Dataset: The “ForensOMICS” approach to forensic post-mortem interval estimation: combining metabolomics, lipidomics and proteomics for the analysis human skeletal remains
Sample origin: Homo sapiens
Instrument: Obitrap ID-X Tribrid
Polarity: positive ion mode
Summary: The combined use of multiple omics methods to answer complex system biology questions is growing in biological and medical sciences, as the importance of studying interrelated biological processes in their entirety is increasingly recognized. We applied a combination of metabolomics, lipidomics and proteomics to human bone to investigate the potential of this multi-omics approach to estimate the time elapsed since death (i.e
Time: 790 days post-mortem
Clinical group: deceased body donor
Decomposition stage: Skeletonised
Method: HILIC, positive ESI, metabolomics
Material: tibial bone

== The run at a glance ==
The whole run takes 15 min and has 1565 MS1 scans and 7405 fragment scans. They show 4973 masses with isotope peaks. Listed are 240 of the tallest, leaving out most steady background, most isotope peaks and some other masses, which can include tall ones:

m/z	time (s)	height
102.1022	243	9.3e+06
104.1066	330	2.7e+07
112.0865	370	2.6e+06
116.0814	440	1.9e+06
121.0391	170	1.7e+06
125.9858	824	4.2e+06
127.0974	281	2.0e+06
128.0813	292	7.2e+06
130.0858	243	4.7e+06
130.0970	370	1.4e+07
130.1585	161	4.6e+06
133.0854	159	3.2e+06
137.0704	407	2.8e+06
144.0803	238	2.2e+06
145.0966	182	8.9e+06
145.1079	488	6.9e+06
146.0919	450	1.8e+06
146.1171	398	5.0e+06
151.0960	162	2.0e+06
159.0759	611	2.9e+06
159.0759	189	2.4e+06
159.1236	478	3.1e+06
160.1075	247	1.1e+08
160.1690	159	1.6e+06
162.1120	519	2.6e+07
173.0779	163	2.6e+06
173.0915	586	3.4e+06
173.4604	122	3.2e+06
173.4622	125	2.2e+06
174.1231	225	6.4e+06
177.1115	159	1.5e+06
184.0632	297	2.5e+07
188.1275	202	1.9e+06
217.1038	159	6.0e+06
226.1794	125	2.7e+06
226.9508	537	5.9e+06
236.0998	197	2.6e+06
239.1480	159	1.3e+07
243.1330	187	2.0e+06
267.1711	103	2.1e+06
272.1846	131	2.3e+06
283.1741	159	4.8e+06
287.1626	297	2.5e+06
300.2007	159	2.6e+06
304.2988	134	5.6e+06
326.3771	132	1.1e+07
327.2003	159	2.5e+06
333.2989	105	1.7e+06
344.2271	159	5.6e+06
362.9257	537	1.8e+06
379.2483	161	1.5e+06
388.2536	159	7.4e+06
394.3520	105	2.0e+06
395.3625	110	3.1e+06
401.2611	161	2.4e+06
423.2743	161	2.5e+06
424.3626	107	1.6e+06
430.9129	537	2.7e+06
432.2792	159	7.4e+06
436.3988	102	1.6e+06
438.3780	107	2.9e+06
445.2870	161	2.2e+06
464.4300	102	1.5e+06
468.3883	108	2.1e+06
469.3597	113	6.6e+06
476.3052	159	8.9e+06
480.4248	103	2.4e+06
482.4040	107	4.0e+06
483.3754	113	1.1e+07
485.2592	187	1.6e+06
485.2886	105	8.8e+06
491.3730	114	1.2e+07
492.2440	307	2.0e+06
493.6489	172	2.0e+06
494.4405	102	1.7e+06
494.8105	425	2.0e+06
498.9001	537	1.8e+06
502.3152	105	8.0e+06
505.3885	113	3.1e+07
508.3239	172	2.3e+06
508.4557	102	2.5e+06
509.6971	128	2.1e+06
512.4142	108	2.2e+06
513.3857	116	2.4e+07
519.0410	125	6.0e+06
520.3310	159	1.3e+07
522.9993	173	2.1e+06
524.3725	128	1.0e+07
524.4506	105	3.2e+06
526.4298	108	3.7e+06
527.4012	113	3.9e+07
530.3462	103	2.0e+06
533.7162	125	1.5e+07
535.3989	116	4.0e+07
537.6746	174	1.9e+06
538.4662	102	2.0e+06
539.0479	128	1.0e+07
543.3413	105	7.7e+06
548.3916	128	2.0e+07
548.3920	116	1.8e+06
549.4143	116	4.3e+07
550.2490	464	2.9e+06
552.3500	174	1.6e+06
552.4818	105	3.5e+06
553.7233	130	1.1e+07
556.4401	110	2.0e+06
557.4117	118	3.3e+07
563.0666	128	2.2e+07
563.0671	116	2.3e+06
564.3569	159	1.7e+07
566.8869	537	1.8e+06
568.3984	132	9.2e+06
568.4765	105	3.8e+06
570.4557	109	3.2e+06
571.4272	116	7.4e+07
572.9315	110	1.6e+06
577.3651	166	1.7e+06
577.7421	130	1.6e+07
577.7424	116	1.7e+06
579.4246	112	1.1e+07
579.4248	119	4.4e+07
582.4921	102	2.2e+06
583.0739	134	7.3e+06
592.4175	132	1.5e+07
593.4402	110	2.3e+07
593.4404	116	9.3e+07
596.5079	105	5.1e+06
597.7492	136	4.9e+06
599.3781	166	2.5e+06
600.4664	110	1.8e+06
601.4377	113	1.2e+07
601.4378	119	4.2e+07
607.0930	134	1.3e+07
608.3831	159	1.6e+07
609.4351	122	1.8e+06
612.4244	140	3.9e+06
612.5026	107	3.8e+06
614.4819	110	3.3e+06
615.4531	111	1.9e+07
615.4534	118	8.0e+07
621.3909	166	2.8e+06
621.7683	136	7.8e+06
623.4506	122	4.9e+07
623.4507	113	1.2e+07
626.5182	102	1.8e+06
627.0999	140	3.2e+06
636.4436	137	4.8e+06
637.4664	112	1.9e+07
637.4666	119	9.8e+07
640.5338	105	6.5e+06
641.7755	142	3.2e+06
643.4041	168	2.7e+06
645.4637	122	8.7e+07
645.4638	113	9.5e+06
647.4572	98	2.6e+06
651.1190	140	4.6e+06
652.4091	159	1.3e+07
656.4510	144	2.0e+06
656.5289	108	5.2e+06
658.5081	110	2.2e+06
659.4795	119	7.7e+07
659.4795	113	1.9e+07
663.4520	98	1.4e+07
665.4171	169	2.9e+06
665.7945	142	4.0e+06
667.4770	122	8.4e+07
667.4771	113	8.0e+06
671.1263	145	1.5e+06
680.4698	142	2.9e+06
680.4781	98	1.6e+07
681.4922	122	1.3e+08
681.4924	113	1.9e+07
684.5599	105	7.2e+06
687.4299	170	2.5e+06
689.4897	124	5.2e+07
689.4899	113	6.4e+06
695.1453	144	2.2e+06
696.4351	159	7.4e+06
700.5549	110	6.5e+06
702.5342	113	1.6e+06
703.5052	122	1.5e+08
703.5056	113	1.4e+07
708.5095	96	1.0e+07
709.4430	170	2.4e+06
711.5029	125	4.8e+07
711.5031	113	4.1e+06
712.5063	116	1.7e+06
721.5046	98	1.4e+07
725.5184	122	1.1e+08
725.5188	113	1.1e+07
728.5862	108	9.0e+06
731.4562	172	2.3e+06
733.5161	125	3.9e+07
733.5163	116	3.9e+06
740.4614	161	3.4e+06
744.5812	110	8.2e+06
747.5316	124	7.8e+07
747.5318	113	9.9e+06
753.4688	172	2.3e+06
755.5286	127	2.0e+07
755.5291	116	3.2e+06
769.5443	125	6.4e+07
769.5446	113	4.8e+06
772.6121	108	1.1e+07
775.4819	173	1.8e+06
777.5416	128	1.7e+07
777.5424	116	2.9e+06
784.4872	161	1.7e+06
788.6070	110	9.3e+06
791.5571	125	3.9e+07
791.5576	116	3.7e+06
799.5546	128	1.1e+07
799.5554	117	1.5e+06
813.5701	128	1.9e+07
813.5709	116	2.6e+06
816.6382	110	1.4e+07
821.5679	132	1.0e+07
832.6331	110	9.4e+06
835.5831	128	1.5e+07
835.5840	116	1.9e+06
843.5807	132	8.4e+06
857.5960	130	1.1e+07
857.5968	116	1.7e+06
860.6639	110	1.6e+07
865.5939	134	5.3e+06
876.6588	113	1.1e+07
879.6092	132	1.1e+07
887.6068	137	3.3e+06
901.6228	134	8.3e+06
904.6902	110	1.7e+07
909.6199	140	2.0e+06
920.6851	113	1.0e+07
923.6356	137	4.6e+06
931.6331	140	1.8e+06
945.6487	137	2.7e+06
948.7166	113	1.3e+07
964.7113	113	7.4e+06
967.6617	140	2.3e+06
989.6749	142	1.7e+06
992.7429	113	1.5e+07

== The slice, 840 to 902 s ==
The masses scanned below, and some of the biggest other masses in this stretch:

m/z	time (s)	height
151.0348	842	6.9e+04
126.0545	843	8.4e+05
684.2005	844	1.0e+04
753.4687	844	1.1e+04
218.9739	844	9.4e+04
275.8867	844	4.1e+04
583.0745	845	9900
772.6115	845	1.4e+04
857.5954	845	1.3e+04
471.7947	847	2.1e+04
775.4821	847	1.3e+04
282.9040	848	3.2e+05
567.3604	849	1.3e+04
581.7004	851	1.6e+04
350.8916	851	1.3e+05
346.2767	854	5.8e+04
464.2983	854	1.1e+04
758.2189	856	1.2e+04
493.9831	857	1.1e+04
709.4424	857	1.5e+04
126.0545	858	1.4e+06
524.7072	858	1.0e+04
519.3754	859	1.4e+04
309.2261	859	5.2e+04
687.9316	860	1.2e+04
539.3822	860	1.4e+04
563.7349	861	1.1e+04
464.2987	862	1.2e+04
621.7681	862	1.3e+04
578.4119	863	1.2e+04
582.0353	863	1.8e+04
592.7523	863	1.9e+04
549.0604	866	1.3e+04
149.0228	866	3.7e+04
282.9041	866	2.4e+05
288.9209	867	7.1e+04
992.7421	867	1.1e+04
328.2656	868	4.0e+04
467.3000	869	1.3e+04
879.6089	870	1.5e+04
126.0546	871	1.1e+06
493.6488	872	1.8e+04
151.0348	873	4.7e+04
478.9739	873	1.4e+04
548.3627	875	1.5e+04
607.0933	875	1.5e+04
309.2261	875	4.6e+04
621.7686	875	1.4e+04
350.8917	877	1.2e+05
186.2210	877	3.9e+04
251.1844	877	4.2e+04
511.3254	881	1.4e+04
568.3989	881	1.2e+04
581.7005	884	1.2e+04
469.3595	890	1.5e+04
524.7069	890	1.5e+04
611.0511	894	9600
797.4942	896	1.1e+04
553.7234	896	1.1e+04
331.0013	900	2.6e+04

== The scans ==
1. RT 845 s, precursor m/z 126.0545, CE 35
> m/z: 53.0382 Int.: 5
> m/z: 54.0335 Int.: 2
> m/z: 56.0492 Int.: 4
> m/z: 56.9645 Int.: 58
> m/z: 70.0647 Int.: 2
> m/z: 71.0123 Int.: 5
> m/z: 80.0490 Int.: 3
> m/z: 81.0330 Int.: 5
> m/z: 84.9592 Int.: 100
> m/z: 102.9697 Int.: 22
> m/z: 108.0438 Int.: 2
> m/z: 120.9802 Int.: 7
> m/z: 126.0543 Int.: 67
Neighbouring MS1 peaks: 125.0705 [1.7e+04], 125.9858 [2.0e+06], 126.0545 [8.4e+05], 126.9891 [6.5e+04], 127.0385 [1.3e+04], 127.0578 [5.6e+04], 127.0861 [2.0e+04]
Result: Ion formula C6H8NO2+; adduct and structure open. Some main peaks are unassigned, so the spectrum may be mixed. The spectrum may be mixed.

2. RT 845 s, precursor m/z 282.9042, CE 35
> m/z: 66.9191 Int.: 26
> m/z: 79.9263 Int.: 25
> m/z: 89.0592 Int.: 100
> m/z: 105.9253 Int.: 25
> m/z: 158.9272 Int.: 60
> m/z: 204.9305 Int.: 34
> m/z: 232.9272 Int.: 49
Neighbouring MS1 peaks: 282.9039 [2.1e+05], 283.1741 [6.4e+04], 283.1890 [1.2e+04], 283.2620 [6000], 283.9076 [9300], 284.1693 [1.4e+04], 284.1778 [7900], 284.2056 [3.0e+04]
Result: Likely inorganic or metal-containing ion.

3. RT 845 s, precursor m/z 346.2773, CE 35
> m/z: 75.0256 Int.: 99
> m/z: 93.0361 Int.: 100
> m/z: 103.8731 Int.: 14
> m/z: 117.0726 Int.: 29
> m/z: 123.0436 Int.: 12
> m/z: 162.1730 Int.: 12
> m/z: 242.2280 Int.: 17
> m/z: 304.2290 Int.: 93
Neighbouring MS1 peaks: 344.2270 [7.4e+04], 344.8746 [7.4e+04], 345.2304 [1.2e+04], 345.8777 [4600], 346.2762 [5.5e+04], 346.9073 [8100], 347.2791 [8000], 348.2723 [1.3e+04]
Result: Neutral losses: C3H6 to 304.2290.

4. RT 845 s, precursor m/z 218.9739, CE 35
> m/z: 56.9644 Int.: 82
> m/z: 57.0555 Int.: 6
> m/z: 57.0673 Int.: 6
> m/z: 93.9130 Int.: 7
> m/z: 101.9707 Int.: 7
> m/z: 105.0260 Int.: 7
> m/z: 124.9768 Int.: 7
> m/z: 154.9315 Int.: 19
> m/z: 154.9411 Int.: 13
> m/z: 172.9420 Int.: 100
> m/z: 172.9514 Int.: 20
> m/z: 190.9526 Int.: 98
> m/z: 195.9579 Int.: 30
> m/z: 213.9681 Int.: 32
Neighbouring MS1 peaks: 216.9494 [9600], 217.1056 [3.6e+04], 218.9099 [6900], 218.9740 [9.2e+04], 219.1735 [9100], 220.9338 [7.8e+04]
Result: Likely inorganic or metal-containing ion.

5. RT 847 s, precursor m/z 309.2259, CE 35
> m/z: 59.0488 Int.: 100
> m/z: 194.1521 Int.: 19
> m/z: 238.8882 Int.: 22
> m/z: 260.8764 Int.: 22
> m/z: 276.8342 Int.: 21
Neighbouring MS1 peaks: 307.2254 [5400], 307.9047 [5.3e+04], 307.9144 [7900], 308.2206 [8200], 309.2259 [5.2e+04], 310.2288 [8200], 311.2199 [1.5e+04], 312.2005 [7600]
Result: [M+H]+ of C15H32O6; a weak lead is PPG (5), CC(O)COC(C)COC(C)COC(C)COC(C)CO or something close to it.
Possible structures for C15H32O6 [M+H]+ (probability): PPG (5), CC(O)COC(C)COC(C)COC(C)COC(C)CO (42%); other (58%)

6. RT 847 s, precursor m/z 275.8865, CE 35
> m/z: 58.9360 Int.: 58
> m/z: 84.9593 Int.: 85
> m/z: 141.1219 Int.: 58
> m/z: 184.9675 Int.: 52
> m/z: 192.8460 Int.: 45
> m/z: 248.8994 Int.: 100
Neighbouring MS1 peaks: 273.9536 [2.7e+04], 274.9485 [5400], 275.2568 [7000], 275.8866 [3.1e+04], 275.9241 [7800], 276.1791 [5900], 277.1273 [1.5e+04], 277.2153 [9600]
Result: Likely inorganic or metal-containing ion.

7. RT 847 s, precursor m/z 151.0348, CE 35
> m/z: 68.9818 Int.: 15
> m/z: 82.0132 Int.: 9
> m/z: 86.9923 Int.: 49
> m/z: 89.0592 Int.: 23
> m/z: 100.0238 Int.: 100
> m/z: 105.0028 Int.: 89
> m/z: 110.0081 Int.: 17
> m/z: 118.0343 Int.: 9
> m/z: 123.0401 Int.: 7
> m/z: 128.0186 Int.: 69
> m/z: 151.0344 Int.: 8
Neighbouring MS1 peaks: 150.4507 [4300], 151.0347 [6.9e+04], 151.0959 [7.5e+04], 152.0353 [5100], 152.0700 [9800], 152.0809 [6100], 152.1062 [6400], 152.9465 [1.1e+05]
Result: Likely magnesium adduct ion: MgC5H7N2O2+. The spectrum may be mixed.

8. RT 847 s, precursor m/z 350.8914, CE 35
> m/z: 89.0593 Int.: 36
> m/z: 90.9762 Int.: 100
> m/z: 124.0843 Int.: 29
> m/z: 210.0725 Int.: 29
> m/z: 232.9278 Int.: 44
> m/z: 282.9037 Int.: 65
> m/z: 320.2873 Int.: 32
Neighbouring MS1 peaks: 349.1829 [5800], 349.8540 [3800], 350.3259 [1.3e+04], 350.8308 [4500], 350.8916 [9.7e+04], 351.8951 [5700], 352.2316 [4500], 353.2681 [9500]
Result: Likely inorganic or metal-containing ion. A better scan would help confirm this.

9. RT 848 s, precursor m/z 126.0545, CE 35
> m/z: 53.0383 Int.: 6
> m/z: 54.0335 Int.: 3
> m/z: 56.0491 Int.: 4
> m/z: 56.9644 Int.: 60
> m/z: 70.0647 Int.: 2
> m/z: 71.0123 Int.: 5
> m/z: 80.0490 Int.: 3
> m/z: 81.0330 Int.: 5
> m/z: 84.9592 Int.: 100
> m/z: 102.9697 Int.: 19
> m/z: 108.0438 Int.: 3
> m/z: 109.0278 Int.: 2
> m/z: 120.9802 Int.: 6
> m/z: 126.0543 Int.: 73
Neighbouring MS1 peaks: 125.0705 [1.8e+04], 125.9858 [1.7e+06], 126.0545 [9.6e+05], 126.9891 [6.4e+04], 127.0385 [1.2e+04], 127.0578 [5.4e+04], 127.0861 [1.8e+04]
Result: Ion formula C6H8NO2+; adduct and structure open. Some main peaks are unassigned, so the spectrum may be mixed. The spectrum may be mixed.

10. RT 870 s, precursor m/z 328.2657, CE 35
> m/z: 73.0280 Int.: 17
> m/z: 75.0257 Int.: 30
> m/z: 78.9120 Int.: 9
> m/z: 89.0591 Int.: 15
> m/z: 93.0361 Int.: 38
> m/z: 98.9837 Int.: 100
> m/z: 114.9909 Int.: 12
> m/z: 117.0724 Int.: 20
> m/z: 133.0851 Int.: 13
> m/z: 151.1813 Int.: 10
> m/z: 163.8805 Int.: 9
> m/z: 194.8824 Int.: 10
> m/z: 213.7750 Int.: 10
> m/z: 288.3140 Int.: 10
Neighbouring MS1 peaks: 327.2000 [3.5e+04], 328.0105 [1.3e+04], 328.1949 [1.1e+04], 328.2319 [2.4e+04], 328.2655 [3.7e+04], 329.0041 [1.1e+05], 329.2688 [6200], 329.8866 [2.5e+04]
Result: No confident match or formula. The spectrum may be mixed.

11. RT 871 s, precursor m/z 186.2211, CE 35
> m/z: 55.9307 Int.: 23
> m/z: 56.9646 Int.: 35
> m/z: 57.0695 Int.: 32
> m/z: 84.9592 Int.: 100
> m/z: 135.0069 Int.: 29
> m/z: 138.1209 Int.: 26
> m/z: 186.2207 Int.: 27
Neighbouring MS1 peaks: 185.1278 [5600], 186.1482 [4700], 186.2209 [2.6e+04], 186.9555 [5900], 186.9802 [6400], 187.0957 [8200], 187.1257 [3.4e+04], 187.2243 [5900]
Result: Best ion formula, uncertain: C12H28N+. Some main peaks are unassigned, so the spectrum may be mixed.

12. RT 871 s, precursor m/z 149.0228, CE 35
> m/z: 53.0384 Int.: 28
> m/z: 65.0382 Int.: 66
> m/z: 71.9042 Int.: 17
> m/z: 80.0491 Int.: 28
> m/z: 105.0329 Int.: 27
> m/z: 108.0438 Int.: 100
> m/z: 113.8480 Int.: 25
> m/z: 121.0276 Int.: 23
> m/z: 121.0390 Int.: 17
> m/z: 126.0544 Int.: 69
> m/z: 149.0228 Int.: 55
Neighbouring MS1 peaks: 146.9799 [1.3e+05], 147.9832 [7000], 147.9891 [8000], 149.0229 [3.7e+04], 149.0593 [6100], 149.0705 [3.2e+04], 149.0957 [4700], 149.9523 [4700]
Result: Ion formula C8H5O3+; adduct and structure open. A better scan would help confirm this. Some main peaks are unassigned, so the spectrum may be mixed. The spectrum may be mixed.

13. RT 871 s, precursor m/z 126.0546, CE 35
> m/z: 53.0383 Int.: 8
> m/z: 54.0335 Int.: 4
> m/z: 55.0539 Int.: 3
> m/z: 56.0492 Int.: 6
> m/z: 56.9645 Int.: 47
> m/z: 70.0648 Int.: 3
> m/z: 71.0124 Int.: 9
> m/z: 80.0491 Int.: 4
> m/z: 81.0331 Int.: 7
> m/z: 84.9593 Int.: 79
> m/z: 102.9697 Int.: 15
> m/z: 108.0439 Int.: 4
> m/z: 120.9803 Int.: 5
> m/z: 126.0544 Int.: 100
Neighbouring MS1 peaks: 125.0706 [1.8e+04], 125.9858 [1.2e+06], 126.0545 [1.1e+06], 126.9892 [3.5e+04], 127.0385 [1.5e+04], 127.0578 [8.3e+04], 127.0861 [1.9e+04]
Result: Ion formula C6H8NO2+; adduct and structure open. Some main peaks are unassigned, so the spectrum may be mixed. The spectrum may be mixed.

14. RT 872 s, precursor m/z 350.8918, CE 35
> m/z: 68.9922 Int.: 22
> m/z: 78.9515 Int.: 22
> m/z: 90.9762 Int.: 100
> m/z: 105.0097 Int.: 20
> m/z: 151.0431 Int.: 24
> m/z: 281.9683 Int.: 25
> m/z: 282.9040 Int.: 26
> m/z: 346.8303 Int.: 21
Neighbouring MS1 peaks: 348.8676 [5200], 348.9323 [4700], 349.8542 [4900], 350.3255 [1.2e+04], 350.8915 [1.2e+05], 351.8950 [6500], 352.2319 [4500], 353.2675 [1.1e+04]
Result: Likely inorganic or metal-containing ion.

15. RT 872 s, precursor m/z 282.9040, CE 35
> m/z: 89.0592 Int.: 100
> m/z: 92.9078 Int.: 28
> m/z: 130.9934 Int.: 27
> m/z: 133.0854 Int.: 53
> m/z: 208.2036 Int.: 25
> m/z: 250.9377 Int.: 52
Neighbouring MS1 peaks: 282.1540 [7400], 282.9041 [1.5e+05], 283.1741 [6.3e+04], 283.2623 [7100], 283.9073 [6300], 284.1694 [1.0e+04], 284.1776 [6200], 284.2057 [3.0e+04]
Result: Likely inorganic or metal-containing ion. A better scan would help confirm this.

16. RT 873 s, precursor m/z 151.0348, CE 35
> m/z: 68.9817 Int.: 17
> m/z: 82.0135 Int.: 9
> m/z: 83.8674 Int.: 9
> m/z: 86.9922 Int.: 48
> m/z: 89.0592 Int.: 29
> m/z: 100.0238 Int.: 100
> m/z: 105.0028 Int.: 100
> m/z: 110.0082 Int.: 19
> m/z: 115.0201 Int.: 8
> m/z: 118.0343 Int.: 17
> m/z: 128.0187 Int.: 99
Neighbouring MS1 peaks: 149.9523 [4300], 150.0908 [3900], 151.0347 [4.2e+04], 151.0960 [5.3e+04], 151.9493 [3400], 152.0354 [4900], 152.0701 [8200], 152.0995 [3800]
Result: Likely magnesium adduct ion: MgC5H7N2O2+. The spectrum may be mixed.

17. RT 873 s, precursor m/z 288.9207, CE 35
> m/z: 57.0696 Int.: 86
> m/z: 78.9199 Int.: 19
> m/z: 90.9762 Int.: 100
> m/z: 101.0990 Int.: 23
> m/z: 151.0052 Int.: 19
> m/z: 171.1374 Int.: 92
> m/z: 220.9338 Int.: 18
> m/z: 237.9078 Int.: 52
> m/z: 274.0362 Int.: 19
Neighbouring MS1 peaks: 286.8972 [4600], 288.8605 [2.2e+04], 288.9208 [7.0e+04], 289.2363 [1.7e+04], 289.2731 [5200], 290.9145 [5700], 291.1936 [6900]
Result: No annotation.

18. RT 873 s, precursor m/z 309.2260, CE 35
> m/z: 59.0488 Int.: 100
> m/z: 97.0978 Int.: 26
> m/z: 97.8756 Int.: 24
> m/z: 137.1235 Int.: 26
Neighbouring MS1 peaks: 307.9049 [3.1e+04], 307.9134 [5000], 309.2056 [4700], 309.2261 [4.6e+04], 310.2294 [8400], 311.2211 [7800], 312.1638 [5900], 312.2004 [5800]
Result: Best ion formula, uncertain: C15H33O6+.
Possible structures for C15H32O6 [M+H]+ (probability): PPG (5), CC(O)COC(C)COC(C)COC(C)COC(C)CO (42%); other (58%)

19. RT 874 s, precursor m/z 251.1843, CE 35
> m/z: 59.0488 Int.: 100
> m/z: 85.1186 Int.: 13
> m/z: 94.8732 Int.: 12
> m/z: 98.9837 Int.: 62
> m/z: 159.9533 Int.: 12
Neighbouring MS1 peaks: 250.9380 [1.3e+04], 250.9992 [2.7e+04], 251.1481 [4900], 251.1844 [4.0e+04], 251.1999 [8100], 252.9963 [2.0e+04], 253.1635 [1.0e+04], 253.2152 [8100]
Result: [M+H]+ of C12H26O5; best candidate, uncertain: Tetrapropylene glycol, CC(O)COC(C)COC(C)COC(C)CO. A better scan would help confirm this. The spectrum may be mixed.
Possible structures for C12H26O5 [M+H]+ (probability): Tetrapropylene glycol, CC(O)COC(C)COC(C)COC(C)CO (64%); CC(O)COC(C)COCC(C)OCC(C)O (3%); other (33%)

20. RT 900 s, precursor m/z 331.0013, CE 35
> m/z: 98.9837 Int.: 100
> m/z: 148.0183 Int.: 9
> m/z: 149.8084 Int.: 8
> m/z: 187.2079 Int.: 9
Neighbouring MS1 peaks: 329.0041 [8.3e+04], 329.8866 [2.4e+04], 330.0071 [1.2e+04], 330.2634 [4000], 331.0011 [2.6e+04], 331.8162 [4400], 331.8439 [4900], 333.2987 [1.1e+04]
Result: Likely inorganic or metal-containing ion.

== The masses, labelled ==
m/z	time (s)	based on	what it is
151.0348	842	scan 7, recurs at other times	probably a magnesium adduct ion (perhaps background, or a peak's tail)
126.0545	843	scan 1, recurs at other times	probably C6H8NO2+ (the spectrum may be mixed) (perhaps background, or a peak's tail)
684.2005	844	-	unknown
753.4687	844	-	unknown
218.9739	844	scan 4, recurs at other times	probably an inorganic or metal-containing ion (perhaps background, or a peak's tail)
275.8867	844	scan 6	probably an inorganic or metal-containing ion
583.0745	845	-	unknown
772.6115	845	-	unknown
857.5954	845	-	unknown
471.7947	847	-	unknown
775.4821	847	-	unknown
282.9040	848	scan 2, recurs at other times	probably an inorganic or metal-containing ion (perhaps background, or a peak's tail)
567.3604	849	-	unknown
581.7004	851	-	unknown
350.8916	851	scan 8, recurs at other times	probably an inorganic or metal-containing ion (perhaps background, or a peak's tail)
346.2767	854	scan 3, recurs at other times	unknown (perhaps background, or a peak's tail)
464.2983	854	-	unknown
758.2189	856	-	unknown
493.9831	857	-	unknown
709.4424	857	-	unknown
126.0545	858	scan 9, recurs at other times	probably C6H8NO2+ (the spectrum may be mixed) (perhaps background, or a peak's tail)
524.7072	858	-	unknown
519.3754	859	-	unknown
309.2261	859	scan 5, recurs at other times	tentatively PPG (5) or an isomer, C15H32O6 [M+H]+, usually a lab contaminant (perhaps background, or a peak's tail)
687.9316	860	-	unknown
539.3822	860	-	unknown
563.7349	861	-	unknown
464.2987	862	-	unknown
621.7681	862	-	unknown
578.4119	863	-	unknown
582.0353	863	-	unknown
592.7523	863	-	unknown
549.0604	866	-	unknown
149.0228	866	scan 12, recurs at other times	probably C8H5O3+ (the spectrum may be mixed) (perhaps background, or a peak's tail)
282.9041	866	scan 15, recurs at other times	probably an inorganic or metal-containing ion (perhaps background, or a peak's tail)
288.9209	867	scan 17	unknown
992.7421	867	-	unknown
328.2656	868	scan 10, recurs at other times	unknown (perhaps background, or a peak's tail)
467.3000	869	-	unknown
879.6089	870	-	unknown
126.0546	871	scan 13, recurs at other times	probably C6H8NO2+ (the spectrum may be mixed) (perhaps background, or a peak's tail)
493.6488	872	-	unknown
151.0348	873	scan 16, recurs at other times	probably a magnesium adduct ion (perhaps background, or a peak's tail)
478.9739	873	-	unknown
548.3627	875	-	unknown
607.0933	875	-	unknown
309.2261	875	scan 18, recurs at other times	tentatively C15H33O6+ (perhaps background, or a peak's tail)
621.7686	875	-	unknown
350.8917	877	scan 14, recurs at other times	probably an inorganic or metal-containing ion (perhaps background, or a peak's tail)
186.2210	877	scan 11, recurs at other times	tentatively C12H28N+ (the spectrum may be mixed) (perhaps background, or a peak's tail)
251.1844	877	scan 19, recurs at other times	tentatively Tetrapropylene glycol, C12H26O5 [M+H]+ (the spectrum may be mixed), usually a lab contaminant (perhaps background, or a peak's tail)
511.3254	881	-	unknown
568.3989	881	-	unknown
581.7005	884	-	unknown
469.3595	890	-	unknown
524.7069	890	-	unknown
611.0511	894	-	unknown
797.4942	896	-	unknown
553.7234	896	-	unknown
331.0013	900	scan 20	probably an inorganic or metal-containing ion